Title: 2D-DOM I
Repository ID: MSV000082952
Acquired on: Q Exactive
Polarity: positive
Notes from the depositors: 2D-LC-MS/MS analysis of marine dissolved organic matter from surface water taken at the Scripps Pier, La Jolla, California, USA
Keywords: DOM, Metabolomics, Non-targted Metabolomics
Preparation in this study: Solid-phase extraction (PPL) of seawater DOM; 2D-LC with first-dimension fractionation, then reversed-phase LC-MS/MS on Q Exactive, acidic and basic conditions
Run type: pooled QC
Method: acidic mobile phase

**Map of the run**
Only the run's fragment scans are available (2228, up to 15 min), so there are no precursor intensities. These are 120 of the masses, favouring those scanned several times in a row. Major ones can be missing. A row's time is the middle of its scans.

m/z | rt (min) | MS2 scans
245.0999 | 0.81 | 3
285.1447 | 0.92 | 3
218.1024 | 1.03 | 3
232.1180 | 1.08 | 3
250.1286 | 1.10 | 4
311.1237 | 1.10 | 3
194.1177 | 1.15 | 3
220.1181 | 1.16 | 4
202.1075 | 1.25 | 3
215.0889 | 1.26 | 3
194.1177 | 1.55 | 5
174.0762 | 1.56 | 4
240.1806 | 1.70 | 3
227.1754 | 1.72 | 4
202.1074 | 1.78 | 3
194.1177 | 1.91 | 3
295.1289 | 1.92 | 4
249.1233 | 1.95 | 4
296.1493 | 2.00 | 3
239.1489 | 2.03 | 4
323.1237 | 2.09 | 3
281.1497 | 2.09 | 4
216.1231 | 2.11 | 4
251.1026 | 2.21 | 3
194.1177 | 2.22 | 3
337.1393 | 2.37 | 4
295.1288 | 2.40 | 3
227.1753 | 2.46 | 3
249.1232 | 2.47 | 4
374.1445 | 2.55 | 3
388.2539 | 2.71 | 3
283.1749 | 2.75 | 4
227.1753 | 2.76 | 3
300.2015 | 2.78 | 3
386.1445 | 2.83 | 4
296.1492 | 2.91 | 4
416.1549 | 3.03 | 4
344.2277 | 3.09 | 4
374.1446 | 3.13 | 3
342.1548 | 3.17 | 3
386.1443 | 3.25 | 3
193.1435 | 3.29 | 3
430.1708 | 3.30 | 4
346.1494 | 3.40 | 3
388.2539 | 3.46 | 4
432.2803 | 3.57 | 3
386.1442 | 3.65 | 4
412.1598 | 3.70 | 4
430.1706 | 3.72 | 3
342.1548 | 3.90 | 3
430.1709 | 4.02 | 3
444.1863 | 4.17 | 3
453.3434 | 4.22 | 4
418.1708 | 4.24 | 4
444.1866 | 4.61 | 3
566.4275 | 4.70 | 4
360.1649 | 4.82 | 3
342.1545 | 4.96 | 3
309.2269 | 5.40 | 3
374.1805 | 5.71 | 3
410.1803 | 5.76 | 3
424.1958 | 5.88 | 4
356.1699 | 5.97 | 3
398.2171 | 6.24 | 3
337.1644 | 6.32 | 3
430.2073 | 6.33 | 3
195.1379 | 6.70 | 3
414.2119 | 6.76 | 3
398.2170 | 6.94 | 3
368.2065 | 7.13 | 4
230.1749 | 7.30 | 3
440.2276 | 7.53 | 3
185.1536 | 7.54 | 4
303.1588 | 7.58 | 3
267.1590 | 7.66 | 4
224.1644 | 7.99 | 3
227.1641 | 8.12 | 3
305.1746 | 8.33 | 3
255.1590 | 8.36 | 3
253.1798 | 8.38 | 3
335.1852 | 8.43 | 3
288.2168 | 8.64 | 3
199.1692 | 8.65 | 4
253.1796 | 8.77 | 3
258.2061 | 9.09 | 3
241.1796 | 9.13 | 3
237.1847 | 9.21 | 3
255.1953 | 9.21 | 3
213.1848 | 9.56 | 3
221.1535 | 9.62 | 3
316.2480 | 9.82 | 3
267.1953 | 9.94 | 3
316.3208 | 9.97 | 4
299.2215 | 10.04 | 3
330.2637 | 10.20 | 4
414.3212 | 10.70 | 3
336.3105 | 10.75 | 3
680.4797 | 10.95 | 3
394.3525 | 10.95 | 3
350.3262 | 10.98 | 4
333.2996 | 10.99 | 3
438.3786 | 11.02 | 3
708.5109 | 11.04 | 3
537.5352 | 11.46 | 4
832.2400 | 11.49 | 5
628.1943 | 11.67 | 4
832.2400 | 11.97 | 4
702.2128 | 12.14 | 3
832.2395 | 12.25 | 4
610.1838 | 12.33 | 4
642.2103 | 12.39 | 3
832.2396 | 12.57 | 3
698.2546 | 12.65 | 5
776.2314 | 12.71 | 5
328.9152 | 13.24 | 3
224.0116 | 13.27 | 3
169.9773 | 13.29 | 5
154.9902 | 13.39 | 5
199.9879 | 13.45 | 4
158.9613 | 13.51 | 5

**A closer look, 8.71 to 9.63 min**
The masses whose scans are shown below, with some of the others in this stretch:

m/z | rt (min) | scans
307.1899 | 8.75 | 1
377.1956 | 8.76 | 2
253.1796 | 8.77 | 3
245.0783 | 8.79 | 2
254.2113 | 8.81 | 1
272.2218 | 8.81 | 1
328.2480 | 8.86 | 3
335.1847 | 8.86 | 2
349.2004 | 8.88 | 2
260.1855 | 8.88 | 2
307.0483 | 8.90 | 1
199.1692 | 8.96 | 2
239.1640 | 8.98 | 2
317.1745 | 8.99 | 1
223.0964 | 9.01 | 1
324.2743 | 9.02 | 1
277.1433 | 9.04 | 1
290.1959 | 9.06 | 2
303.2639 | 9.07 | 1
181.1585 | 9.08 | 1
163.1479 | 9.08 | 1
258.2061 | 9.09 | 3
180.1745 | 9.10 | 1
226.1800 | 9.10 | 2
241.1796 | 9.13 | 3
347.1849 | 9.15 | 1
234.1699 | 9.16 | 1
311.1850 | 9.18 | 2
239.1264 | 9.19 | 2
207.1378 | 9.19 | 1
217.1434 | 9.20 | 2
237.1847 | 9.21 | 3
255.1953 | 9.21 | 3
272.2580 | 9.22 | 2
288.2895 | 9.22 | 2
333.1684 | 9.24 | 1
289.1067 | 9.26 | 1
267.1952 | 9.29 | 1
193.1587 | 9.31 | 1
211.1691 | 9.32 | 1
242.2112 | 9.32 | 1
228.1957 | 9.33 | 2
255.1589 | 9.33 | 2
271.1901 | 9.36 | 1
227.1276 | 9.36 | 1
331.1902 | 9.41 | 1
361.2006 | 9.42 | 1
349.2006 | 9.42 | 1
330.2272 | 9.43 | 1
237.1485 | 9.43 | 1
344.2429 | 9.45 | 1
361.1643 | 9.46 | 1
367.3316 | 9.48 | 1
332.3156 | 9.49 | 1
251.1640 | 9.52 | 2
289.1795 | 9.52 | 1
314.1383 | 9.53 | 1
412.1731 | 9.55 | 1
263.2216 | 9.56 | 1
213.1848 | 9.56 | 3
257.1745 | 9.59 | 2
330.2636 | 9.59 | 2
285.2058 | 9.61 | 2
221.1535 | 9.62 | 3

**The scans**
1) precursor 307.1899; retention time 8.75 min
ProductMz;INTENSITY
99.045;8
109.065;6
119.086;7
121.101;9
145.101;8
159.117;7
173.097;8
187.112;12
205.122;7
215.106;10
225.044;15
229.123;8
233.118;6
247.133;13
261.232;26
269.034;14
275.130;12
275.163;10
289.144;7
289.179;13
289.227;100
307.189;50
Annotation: Low-mass fragments fit 159.117 C12H15+, 145.101 C11H13+, 121.101 C9H13+, 119.086 C9H11+, 109.065 C7H9O+, 99.045 C5H7O2+.

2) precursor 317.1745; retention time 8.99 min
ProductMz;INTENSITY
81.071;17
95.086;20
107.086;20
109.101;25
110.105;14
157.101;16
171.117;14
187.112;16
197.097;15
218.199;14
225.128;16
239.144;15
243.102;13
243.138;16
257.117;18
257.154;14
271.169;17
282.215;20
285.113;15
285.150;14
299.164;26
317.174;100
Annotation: Composition C19H25O4+; not identified further.
Ranked candidates for C19H24O4 [M+H]+:
- gibberellin A9, C=C1CC23CC1CCC2C12CCCC(C)(C(=O)O1)C2C3C(=O)O, p=4%
- CC1=C2C=C3CCC4C(C)(C)OC(=O)CC4(C)C3CC2OC1=O, p=4%
- Nagilactone f, CC(C)C1OC(=O)C=C2C1=CC1OC(=O)C3(C)CCCC2(C)C13, p=4%
- something else, p=88%
Peak formulas, by exact mass:
- 317.174 C19H25O4+ (precursor)
- 285.150 C18H21O3+ (loss of CH4O)
- 271.169 C18H23O2+ (loss of CH2O2)
- 257.154 C17H21O2+ (loss of C2H4O2)
- 257.117 C16H17O3+ (loss of C3H8O)
- 243.138 C16H19O2+ (loss of C3H6O2)
- 243.102 C15H15O3+ (loss of C4H10O)
- 239.144 C17H19O+ (loss of C2H6O3)
- 225.128 C16H17O+ (loss of C3H8O3)
- 197.097 C14H13O+
- 187.112 C13H15O+
- 171.117 C13H15+
- 157.101 C12H13+
- 109.101 C8H13+
- 107.086 C8H11+
- 95.086 C7H11+
- 81.071 C6H9+

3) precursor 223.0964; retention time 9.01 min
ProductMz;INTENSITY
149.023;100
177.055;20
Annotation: Tentatively Diethyl phthalate, CCOC(=O)c1ccccc1C(=O)OCC or a related isomer (C12H14O4, [M+H]+).
Ranked candidates for C12H14O4 [M+H]+:
- Diethyl phthalate, CCOC(=O)c1ccccc1C(=O)OCC, p=46%
- something else, p=54%
Peak formulas, by exact mass:
- 177.055 C10H9O3+ (loss of C2H6O)
- 149.023 C8H5O3+ (loss of C4H10O)

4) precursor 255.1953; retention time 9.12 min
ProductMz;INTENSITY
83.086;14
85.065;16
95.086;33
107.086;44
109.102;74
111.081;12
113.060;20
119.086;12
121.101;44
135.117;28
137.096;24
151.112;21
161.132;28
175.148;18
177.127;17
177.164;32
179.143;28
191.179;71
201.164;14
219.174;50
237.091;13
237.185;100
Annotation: Composition C15H27O3+; not identified further.
Peak formulas, by exact mass:
- 237.185 C15H25O2+ (loss of H2O)
- 219.174 C15H23O+ (loss of 2 H2O)
- 201.164 C15H21+ (loss of 3 H2O)
- 191.179 C14H23+ (loss of CH2O2 + H2O)
- 179.143 C12H19O+ (loss of C3H8O2)
- 177.164 C13H21+ (loss of C2H6O3)
- 177.127 C12H17O+
- 175.148 C13H19+
- 161.132 C12H17+
- 151.112 C10H15O+
- 137.096 C9H13O+
- 135.117 C10H15+
- 121.101 C9H13+
- 119.086 C9H11+
- 113.060 C6H9O2+
- 111.081 C7H11O+
- 109.102 C8H13+
- 107.086 C8H11+
- 95.086 C7H11+
- 85.065 C5H9O+
- 83.086 C6H11+

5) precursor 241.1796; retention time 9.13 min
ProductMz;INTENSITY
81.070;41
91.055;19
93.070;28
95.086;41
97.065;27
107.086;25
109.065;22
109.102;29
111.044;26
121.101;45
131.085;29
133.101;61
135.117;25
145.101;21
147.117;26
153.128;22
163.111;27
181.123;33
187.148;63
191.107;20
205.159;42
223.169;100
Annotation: Composition C14H25O3+; not identified further.
Peak formulas, by exact mass:
- 223.169 C14H23O2+ (loss of H2O)
- 205.159 C14H21O+ (loss of 2 H2O)
- 187.148 C14H19+ (loss of 3 H2O)
- 181.123 C11H17O2+ (loss of C3H8O)
- 163.111 C11H15O+
- 153.128 C10H17O+ (loss of C4H8O2)
- 147.117 C11H15+
- 145.101 C11H13+
- 135.117 C10H15+
- 131.085 C10H11+
- 121.101 C9H13+
- 111.044 C6H7O2+
- 109.102 C8H13+
- 109.065 C7H9O+
- 107.086 C8H11+
- 97.065 C6H9O+
- 95.086 C7H11+
- 93.070 C7H9+
- 91.055 C7H7+
- 81.070 C6H9+

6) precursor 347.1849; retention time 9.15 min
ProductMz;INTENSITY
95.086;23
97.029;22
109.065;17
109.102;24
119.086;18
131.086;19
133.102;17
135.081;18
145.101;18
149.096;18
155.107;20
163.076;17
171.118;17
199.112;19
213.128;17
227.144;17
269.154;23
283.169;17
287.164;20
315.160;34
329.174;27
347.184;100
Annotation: Composition C20H27O5+; not identified further.
Peak formulas, by exact mass:
- 347.184 C20H27O5+ (precursor)
- 315.160 C19H23O4+ (loss of CH4O)
- 287.164 C18H23O3+ (loss of C2H4O2)
- 283.169 C19H23O2+ (loss of CH2O2 + H2O)
- 269.154 C18H21O2+ (loss of C2H6O3)
- 227.144 C16H19O+
- 213.128 C15H17O+
- 199.112 C14H15O+
- 171.118 C13H15+
- 163.076 C10H11O2+
- 155.107 C9H15O2+
- 149.096 C10H13O+
- 145.101 C11H13+
- 135.081 C9H11O+
- 133.102 C10H13+
- 131.086 C10H11+
- 119.086 C9H11+
- 109.102 C8H13+
- 109.065 C7H9O+
- 97.029 C5H5O2+
- 95.086 C7H11+

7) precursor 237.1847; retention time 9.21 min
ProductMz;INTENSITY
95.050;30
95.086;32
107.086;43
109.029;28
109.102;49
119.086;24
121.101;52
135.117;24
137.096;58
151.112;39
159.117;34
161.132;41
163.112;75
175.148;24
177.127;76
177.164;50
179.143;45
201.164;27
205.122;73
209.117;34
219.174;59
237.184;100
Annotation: Composition C15H25O2+; not identified further.
Peak formulas, by exact mass:
- 237.184 C15H25O2+ (precursor)
- 219.174 C15H23O+ (loss of H2O)
- 201.164 C15H21+ (loss of 2 H2O)
- 179.143 C12H19O+ (loss of C3H6O)
- 177.164 C13H21+ (loss of C2H4O2)
- 177.127 C12H17O+ (loss of C3H8O)
- 175.148 C13H19+ (loss of C2H6O2)
- 163.112 C11H15O+ (loss of C4H10O)
- 161.132 C12H17+ (loss of C3H8O2)
- 159.117 C12H15+
- 151.112 C10H15O+ (loss of C5H10O)
- 137.096 C9H13O+
- 135.117 C10H15+
- 121.101 C9H13+
- 119.086 C9H11+
- 109.102 C8H13+
- 109.029 C6H5O2+
- 107.086 C8H11+
- 95.086 C7H11+
- 95.050 C6H7O+

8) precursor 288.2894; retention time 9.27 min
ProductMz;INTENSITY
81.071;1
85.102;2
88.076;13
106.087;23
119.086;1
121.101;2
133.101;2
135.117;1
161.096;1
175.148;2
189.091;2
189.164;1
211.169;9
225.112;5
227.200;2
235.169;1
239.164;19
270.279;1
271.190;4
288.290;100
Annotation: Composition C17H38NO2+; not identified further.

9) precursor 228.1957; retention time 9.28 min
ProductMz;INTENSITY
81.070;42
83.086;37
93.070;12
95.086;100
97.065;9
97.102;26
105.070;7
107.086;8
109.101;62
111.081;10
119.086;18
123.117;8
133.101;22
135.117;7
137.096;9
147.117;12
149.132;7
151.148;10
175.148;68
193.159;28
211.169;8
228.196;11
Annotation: Composition C13H26NO2+; not identified further. Likely class: Fatty Acyls.
Peak formulas, by exact mass:
- 228.196 C13H26NO2+ (precursor)
- 211.169 C13H23O2+ (loss of NH3)
- 193.159 C13H21O+ (loss of H2O + NH3)
- 175.148 C13H19+ (loss of 2 H2O + NH3)
- 151.148 C11H19+ (loss of C2H7NO2)
- 149.132 C11H17+
- 147.117 C11H15+
- 135.117 C10H15+
- 133.101 C10H13+
- 123.117 C9H15+
- 119.086 C9H11+
- 111.081 C7H11O+
- 109.101 C8H13+
- 107.086 C8H11+
- 105.070 C8H9+
- 97.102 C7H13+
- 97.065 C6H9O+
- 95.086 C7H11+
- 93.070 C7H9+
- 83.086 C6H11+
- 81.070 C6H9+

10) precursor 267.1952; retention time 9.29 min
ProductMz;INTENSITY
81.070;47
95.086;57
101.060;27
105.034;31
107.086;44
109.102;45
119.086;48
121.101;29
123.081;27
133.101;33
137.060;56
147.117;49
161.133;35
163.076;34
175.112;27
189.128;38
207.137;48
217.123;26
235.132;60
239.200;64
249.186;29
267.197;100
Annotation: Composition C16H27O3+; not identified further.
Peak formulas, by exact mass:
- 267.197 C16H27O3+ (precursor)
- 249.186 C16H25O2+ (loss of H2O)
- 239.200 C15H27O2+ (loss of CO)
- 207.137 C13H19O2+ (loss of C3H8O)
- 189.128 C13H17O+
- 161.133 C12H17+
- 147.117 C11H15+
- 137.060 C8H9O2+
- 133.101 C10H13+
- 123.081 C8H11O+
- 121.101 C9H13+
- 119.086 C9H11+
- 109.102 C8H13+
- 107.086 C8H11+
- 105.034 C7H5O+
- 101.060 C5H9O2+
- 95.086 C7H11+
- 81.070 C6H9+

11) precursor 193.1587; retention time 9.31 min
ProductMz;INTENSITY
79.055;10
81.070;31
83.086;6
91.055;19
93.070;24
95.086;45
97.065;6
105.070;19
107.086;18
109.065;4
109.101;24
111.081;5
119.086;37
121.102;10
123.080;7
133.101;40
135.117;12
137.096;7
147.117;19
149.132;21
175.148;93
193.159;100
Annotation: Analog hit: FA 14:1 | [M+H-H2O]+ | delta -16.0313 | -CH4. Ion formula C13H21O+. The scaffold is a hypothesis.
Peak formulas, by exact mass:
- 193.159 C13H21O+ (precursor)
- 175.148 C13H19+ (loss of H2O)
- 149.132 C11H17+ (loss of C2H4O)
- 147.117 C11H15+ (loss of C2H6O)
- 137.096 C9H13O+ (loss of C4H8)
- 135.117 C10H15+ (loss of C3H6O)
- 133.101 C10H13+ (loss of C3H8O)
- 123.080 C8H11O+ (loss of C5H10)
- 121.102 C9H13+ (loss of C4H8O)
- 119.086 C9H11+ (loss of C4H10O)
- 111.081 C7H11O+ (loss of C6H10)
- 109.101 C8H13+ (loss of C5H8O)
- 109.065 C7H9O+ (loss of C6H12)
- 107.086 C8H11+ (loss of C5H10O)
- 105.070 C8H9+ (loss of C5H12O)
- 97.065 C6H9O+ (loss of C7H12)
- 95.086 C7H11+ (loss of C6H10O)
- 93.070 C7H9+
- 91.055 C7H7+
- 83.086 C6H11+
- 81.070 C6H9+
- 79.055 C6H7+

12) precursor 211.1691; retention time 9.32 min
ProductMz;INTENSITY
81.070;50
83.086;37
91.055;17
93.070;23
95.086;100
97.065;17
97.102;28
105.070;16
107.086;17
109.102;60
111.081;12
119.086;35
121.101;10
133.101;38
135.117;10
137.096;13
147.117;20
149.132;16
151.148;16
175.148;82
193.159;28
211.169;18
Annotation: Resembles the [M+H-H2O]+ spectrum of 3-hydroxylauric acid (CCCCCCCCCC(O)CC(=O)O, m/z 199.1693); the precursor differs by +C. Ion formula C13H23O2+. The scaffold is a hypothesis.
Peak formulas, by exact mass:
- 211.169 C13H23O2+ (precursor)
- 193.159 C13H21O+ (loss of H2O)
- 175.148 C13H19+ (loss of 2 H2O)
- 151.148 C11H19+ (loss of C2H4O2)
- 149.132 C11H17+ (loss of C2H6O2)
- 147.117 C11H15+
- 137.096 C9H13O+ (loss of C4H10O)
- 135.117 C10H15+ (loss of C3H8O2)
- 133.101 C10H13+
- 121.101 C9H13+ (loss of C4H10O2)
- 111.081 C7H11O+
- 109.102 C8H13+
- 107.086 C8H11+
- 105.070 C8H9+
- 97.102 C7H13+
- 97.065 C6H9O+
- 95.086 C7H11+
- 93.070 C7H9+
- 91.055 C7H7+
- 83.086 C6H11+
- 81.070 C6H9+

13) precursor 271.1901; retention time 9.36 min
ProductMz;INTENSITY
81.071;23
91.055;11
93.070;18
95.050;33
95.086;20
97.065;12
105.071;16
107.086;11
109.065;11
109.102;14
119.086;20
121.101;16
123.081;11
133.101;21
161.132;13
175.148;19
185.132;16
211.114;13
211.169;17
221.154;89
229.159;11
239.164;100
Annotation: C15H27O4+; most likely C15H26O4 as [M+H]+. No structure assigned.
Peak formulas, by exact mass:
- 239.164 C14H23O3+ (loss of CH4O)
- 221.154 C14H21O2+
- 211.169 C13H23O2+ (loss of C2H4O2)
- 175.148 C13H19+
- 161.132 C12H17+
- 133.101 C10H13+
- 123.081 C8H11O+
- 121.101 C9H13+
- 119.086 C9H11+
- 109.102 C8H13+
- 109.065 C7H9O+
- 107.086 C8H11+
- 105.071 C8H9+
- 97.065 C6H9O+
- 95.086 C7H11+
- 95.050 C6H7O+
- 93.070 C7H9+
- 91.055 C7H7+
- 81.071 C6H9+

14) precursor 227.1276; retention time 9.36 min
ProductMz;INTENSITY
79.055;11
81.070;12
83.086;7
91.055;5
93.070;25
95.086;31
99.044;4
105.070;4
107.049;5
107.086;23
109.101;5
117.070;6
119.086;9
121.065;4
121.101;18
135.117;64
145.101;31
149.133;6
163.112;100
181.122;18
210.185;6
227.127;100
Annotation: Composition C12H19O4+; not identified further.
Peak formulas, by exact mass:
- 227.127 C12H19O4+ (precursor)
- 181.122 C11H17O2+ (loss of CH2O2)
- 163.112 C11H15O+ (loss of CH2O2 + H2O)
- 149.133 C11H17+ (loss of CH2O4)
- 145.101 C11H13+
- 135.117 C10H15+ (loss of C2H4O4)
- 121.101 C9H13+
- 121.065 C8H9O+
- 119.086 C9H11+
- 117.070 C9H9+
- 109.101 C8H13+
- 107.086 C8H11+
- 107.049 C7H7O+
- 105.070 C8H9+
- 99.044 C5H7O2+
- 95.086 C7H11+
- 93.070 C7H9+
- 91.055 C7H7+
- 83.086 C6H11+
- 81.070 C6H9+
- 79.055 C6H7+

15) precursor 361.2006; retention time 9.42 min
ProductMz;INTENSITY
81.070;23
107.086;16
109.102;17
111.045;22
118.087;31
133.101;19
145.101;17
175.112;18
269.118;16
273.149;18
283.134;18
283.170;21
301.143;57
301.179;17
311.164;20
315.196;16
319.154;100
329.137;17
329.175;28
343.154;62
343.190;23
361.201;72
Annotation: Composition C21H29O5+; not identified further.
Peak formulas, by exact mass:
- 361.201 C21H29O5+ (precursor)
- 343.190 C21H27O4+ (loss of H2O)
- 329.175 C20H25O4+ (loss of CH4O)
- 319.154 C18H23O5+ (loss of C3H6)
- 315.196 C20H27O3+ (loss of CH2O2)
- 311.164 C20H23O3+
- 301.143 C18H21O4+ (loss of C3H8O)
- 283.170 C19H23O2+ (loss of C2H6O3)
- 283.134 C18H19O3+
- 273.149 C17H21O3+ (loss of C4H8O2)
- 175.112 C12H15O+
- 145.101 C11H13+
- 133.101 C10H13+
- 111.045 C6H7O2+
- 109.102 C8H13+
- 107.086 C8H11+
- 81.070 C6H9+

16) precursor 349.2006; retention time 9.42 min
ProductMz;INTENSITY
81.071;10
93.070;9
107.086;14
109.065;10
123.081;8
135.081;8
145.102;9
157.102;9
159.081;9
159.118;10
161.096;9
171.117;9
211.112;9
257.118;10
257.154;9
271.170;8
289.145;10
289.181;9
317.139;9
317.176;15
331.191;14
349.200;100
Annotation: Composition C20H29O5+; not identified further.
Peak formulas, by exact mass:
- 349.200 C20H29O5+ (precursor)
- 331.191 C20H27O4+ (loss of H2O)
- 317.176 C19H25O4+ (loss of CH4O)
- 289.181 C18H25O3+ (loss of C2H4O2)
- 289.145 C17H21O4+ (loss of C3H8O)
- 271.170 C18H23O2+ (loss of C2H6O3)
- 257.154 C17H21O2+ (loss of C3H8O3)
- 171.117 C13H15+
- 161.096 C11H13O+
- 159.118 C12H15+
- 159.081 C11H11O+
- 157.102 C12H13+
- 145.102 C11H13+
- 135.081 C9H11O+
- 123.081 C8H11O+
- 109.065 C7H9O+
- 107.086 C8H11+
- 93.070 C7H9+
- 81.071 C6H9+

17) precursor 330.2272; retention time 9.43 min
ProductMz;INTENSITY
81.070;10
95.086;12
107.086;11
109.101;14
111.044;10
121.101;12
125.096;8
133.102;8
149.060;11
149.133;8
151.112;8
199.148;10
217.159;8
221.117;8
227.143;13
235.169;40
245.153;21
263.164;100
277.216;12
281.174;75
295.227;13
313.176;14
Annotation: C17H32NO5+; most likely C17H28O5 as [M+NH4]+. No structure assigned.
Peak formulas, by exact mass:
- 263.164 C16H23O3+
- 245.153 C16H21O2+
- 235.169 C15H23O2+
- 227.143 C16H19O+
- 217.159 C15H21O+
- 199.148 C15H19+
- 151.112 C10H15O+
- 149.133 C11H17+
- 149.060 C9H9O2+
- 133.102 C10H13+
- 125.096 C8H13O+
- 121.101 C9H13+
- 111.044 C6H7O2+
- 109.101 C8H13+
- 107.086 C8H11+
- 95.086 C7H11+
- 81.070 C6H9+

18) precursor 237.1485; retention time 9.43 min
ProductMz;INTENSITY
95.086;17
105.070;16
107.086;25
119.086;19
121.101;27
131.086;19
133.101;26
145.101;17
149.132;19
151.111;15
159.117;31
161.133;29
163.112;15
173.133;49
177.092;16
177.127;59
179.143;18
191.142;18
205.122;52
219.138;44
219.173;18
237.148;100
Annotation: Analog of 6-Oxocativic acid (CC1=CC(=O)C2C(C)(C)CCCC2(C)C1CCC(C)CC(=O)O); mass difference -84.0939, -C6H12. So [M+H]+ of C14H20O3. Treat the relationship as a lead only.
Peak formulas, by exact mass:
- 237.148 C14H21O3+ (precursor)
- 219.138 C14H19O2+ (loss of H2O)
- 179.143 C12H19O+ (loss of C2H2O2)
- 177.127 C12H17O+ (loss of C2H4O2)
- 173.133 C13H17+ (loss of CH2O2 + H2O)
- 163.112 C11H15O+ (loss of C3H6O2)
- 161.133 C12H17+ (loss of C2H4O3)
- 159.117 C12H15+ (loss of C2H6O3)
- 151.111 C10H15O+ (loss of C4H6O2)
- 149.132 C11H17+ (loss of C3H4O3)
- 145.101 C11H13+ (loss of C3H8O3)
- 133.101 C10H13+
- 131.086 C10H11+
- 121.101 C9H13+
- 119.086 C9H11+
- 107.086 C8H11+
- 105.070 C8H9+
- 95.086 C7H11+

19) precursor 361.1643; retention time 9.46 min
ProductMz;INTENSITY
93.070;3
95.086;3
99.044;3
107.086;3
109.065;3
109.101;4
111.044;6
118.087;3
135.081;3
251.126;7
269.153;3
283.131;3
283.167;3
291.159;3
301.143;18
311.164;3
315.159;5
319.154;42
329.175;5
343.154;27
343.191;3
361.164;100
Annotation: C20H25O6+; most likely C20H24O6 as [M+H]+. No structure assigned.
Peak formulas, by exact mass:
- 361.164 C20H25O6+ (precursor)
- 343.154 C20H23O5+ (loss of H2O)
- 319.154 C18H23O5+ (loss of C2H2O)
- 301.143 C18H21O4+ (loss of C2H4O2)
- 291.159 C17H23O4+ (loss of C3H2O2)
- 135.081 C9H11O+
- 111.044 C6H7O2+
- 109.101 C8H13+
- 109.065 C7H9O+
- 107.086 C8H11+
- 99.044 C5H7O2+
- 95.086 C7H11+
- 93.070 C7H9+

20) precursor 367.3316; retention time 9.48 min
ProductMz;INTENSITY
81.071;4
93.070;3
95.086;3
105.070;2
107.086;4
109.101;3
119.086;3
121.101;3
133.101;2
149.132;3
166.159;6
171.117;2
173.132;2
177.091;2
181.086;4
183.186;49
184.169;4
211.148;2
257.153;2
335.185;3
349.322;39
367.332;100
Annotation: Best ion formula, uncertain: C22H43N2O2+.
Peak formulas, by exact mass:
- 367.332 C22H43N2O2+ (precursor)
- 349.322 C22H41N2O+ (loss of H2O)
- 184.169 C11H22NO+
- 183.186 C11H23N2+
- 177.091 C11H13O2+
- 173.132 C13H17+
- 171.117 C13H15+
- 166.159 C11H20N+
- 149.132 C11H17+
- 133.101 C10H13+
- 121.101 C9H13+
- 119.086 C9H11+
- 109.101 C8H13+
- 107.086 C8H11+
- 105.070 C8H9+
- 95.086 C7H11+
- 93.070 C7H9+
- 81.071 C6H9+

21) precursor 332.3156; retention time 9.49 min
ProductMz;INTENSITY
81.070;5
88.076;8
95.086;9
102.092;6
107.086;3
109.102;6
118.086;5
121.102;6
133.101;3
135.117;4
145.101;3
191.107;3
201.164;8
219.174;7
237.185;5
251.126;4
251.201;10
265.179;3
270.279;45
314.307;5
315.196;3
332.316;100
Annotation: Best ion formula, uncertain: C19H42NO3+.
Peak formulas, by exact mass:
- 332.316 C19H42NO3+ (precursor)
- 314.307 C19H40NO2+ (loss of H2O)
- 270.279 C17H36NO+ (loss of C2H6O2)
- 135.117 C10H15+
- 133.101 C10H13+
- 121.102 C9H13+
- 109.102 C8H13+
- 107.086 C8H11+
- 95.086 C7H11+
- 81.070 C6H9+

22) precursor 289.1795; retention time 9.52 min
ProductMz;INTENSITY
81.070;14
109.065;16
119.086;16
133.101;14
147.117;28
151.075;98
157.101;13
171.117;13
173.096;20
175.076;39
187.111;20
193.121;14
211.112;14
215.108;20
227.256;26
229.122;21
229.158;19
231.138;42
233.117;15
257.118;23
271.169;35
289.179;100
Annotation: Composition C18H25O3+; not identified further.
Peak formulas, by exact mass:
- 289.179 C18H25O3+ (precursor)
- 271.169 C18H23O2+ (loss of H2O)
- 233.117 C14H17O3+ (loss of C4H8)
- 231.138 C15H19O2+ (loss of C3H6O)
- 229.158 C16H21O+ (loss of C2H4O2)
- 215.108 C14H15O2+ (loss of C4H10O)
- 211.112 C15H15O+
- 187.111 C13H15O+
- 175.076 C11H11O2+
- 173.096 C12H13O+
- 171.117 C13H15+
- 157.101 C12H13+
- 151.075 C9H11O2+
- 147.117 C11H15+
- 133.101 C10H13+
- 119.086 C9H11+
- 109.065 C7H9O+
- 81.070 C6H9+

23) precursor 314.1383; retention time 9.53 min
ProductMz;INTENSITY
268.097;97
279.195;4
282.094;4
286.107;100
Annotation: Best structure, with high confidence: Coumarin 314, CCOC(=O)c1cc2cc3c4c(c2oc1=O)CCCN4CCC3 (C18H19NO4, [M+H]+). Likely class: Coumarins and derivatives.
Ranked candidates for C18H19NO4 [M+H]+:
- Coumarin 314, CCOC(=O)c1cc2cc3c4c(c2oc1=O)CCCN4CCC3, p=91%
- something else, p=9%
Peak formulas, by exact mass:
- 286.107 C16H16NO4+ (loss of C2H4)
- 268.097 C16H14NO3+ (loss of C2H6O)

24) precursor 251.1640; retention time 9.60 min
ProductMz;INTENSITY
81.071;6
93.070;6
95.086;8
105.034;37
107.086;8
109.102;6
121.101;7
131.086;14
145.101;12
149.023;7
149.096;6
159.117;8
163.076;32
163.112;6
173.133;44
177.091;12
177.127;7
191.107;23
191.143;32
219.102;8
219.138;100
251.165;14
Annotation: C15H23O3+; most likely C15H22O3 as [M+H]+. No structure assigned.
Peak formulas, by exact mass:
- 251.165 C15H23O3+ (precursor)
- 219.138 C14H19O2+ (loss of CH4O)
- 191.143 C13H19O+ (loss of C2H4O2)
- 191.107 C12H15O2+ (loss of C3H8O)
- 177.127 C12H17O+ (loss of C3H6O2)
- 177.091 C11H13O2+ (loss of C4H10O)
- 173.133 C13H17+ (loss of C2H6O3)
- 163.112 C11H15O+ (loss of C4H8O2)
- 163.076 C10H11O2+ (loss of C5H12O)
- 159.117 C12H15+ (loss of C3H8O3)
- 149.096 C10H13O+
- 145.101 C11H13+
- 131.086 C10H11+
- 121.101 C9H13+
- 109.102 C8H13+
- 107.086 C8H11+
- 105.034 C7H5O+
- 95.086 C7H11+
- 93.070 C7H9+
- 81.071 C6H9+

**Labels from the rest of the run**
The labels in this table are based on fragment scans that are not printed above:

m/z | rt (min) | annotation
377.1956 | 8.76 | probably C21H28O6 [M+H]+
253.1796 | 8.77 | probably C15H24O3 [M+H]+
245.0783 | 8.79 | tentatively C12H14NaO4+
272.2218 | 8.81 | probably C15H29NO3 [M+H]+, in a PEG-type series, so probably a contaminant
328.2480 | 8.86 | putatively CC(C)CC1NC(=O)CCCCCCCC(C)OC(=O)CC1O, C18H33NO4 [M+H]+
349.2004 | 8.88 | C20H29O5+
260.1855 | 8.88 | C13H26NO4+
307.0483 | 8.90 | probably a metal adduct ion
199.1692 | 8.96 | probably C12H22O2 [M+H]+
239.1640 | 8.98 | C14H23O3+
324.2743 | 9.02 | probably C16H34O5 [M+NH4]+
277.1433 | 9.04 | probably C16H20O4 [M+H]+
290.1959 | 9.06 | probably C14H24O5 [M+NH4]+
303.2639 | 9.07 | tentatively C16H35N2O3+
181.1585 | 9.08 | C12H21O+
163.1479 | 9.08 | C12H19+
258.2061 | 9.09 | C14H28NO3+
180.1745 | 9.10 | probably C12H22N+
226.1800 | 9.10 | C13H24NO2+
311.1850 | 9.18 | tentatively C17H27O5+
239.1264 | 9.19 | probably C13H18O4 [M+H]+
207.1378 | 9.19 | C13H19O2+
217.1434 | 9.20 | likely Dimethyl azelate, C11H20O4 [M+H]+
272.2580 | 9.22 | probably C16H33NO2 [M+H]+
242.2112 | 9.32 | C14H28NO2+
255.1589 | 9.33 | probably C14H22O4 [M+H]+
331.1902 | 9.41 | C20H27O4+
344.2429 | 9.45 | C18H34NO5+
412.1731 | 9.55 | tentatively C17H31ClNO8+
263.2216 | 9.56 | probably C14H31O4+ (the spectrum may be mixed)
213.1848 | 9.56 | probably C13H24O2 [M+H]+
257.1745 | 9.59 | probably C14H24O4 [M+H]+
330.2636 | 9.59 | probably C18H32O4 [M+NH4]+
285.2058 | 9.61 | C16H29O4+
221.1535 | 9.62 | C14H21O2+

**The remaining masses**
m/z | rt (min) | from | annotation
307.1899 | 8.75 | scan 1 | unlabelled
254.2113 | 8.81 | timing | probably [M+H-H2O]+ of the molecule that gives 272.2218 (C15H29NO3), in a PEG-type series, so probably a contaminant
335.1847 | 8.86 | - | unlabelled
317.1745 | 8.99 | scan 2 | C19H25O4+
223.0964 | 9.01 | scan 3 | tentatively Diethyl phthalate or an isomer, C12H14O4 [M+H]+, usually a lab contaminant
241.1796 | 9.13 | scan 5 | C14H25O3+
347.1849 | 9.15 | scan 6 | C20H27O5+
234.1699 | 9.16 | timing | probably [M+NH4]+ of the molecule that gives 217.1434 (likely Dimethyl azelate)
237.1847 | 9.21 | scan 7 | C15H25O2+
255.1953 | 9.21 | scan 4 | C15H27O3+
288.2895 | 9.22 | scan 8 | probably C17H38NO2+
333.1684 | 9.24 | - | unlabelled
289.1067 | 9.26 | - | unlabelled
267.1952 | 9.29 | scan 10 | C16H27O3+
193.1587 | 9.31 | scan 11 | C13H21O+
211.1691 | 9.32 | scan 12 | C13H23O2+
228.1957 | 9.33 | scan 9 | C13H26NO2+, in a PEG-type series, so probably a contaminant
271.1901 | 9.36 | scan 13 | probably C15H26O4 [M+H]+
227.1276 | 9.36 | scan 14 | C12H19O4+
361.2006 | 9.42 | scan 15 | C21H29O5+
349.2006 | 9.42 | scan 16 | C20H29O5+
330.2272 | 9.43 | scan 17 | probably C17H28O5 [M+NH4]+
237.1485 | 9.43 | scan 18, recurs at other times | probably C14H20O3 [M+H]+ (perhaps background, or a peak's tail)
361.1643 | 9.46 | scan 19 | probably C20H24O6 [M+H]+
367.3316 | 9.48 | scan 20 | tentatively C22H43N2O2+
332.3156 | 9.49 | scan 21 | tentatively C19H42NO3+
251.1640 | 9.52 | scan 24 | probably C15H22O3 [M+H]+
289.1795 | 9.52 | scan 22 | C18H25O3+
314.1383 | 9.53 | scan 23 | Coumarin 314, C18H19NO4 [M+H]+, usually a lab contaminant

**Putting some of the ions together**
- At 8.81 min, 2 masses probably come from one molecule, C15H29NO3, in a PEG-type series, so probably a contaminant: 272.2218 [M+H]+ and 254.2113 [M+H-H2O]+.
- At 9.20 min, 2 masses probably come from one molecule, likely Dimethyl azelate (C11H20O4): 217.1434 [M+H]+ and 234.1699 [M+NH4]+.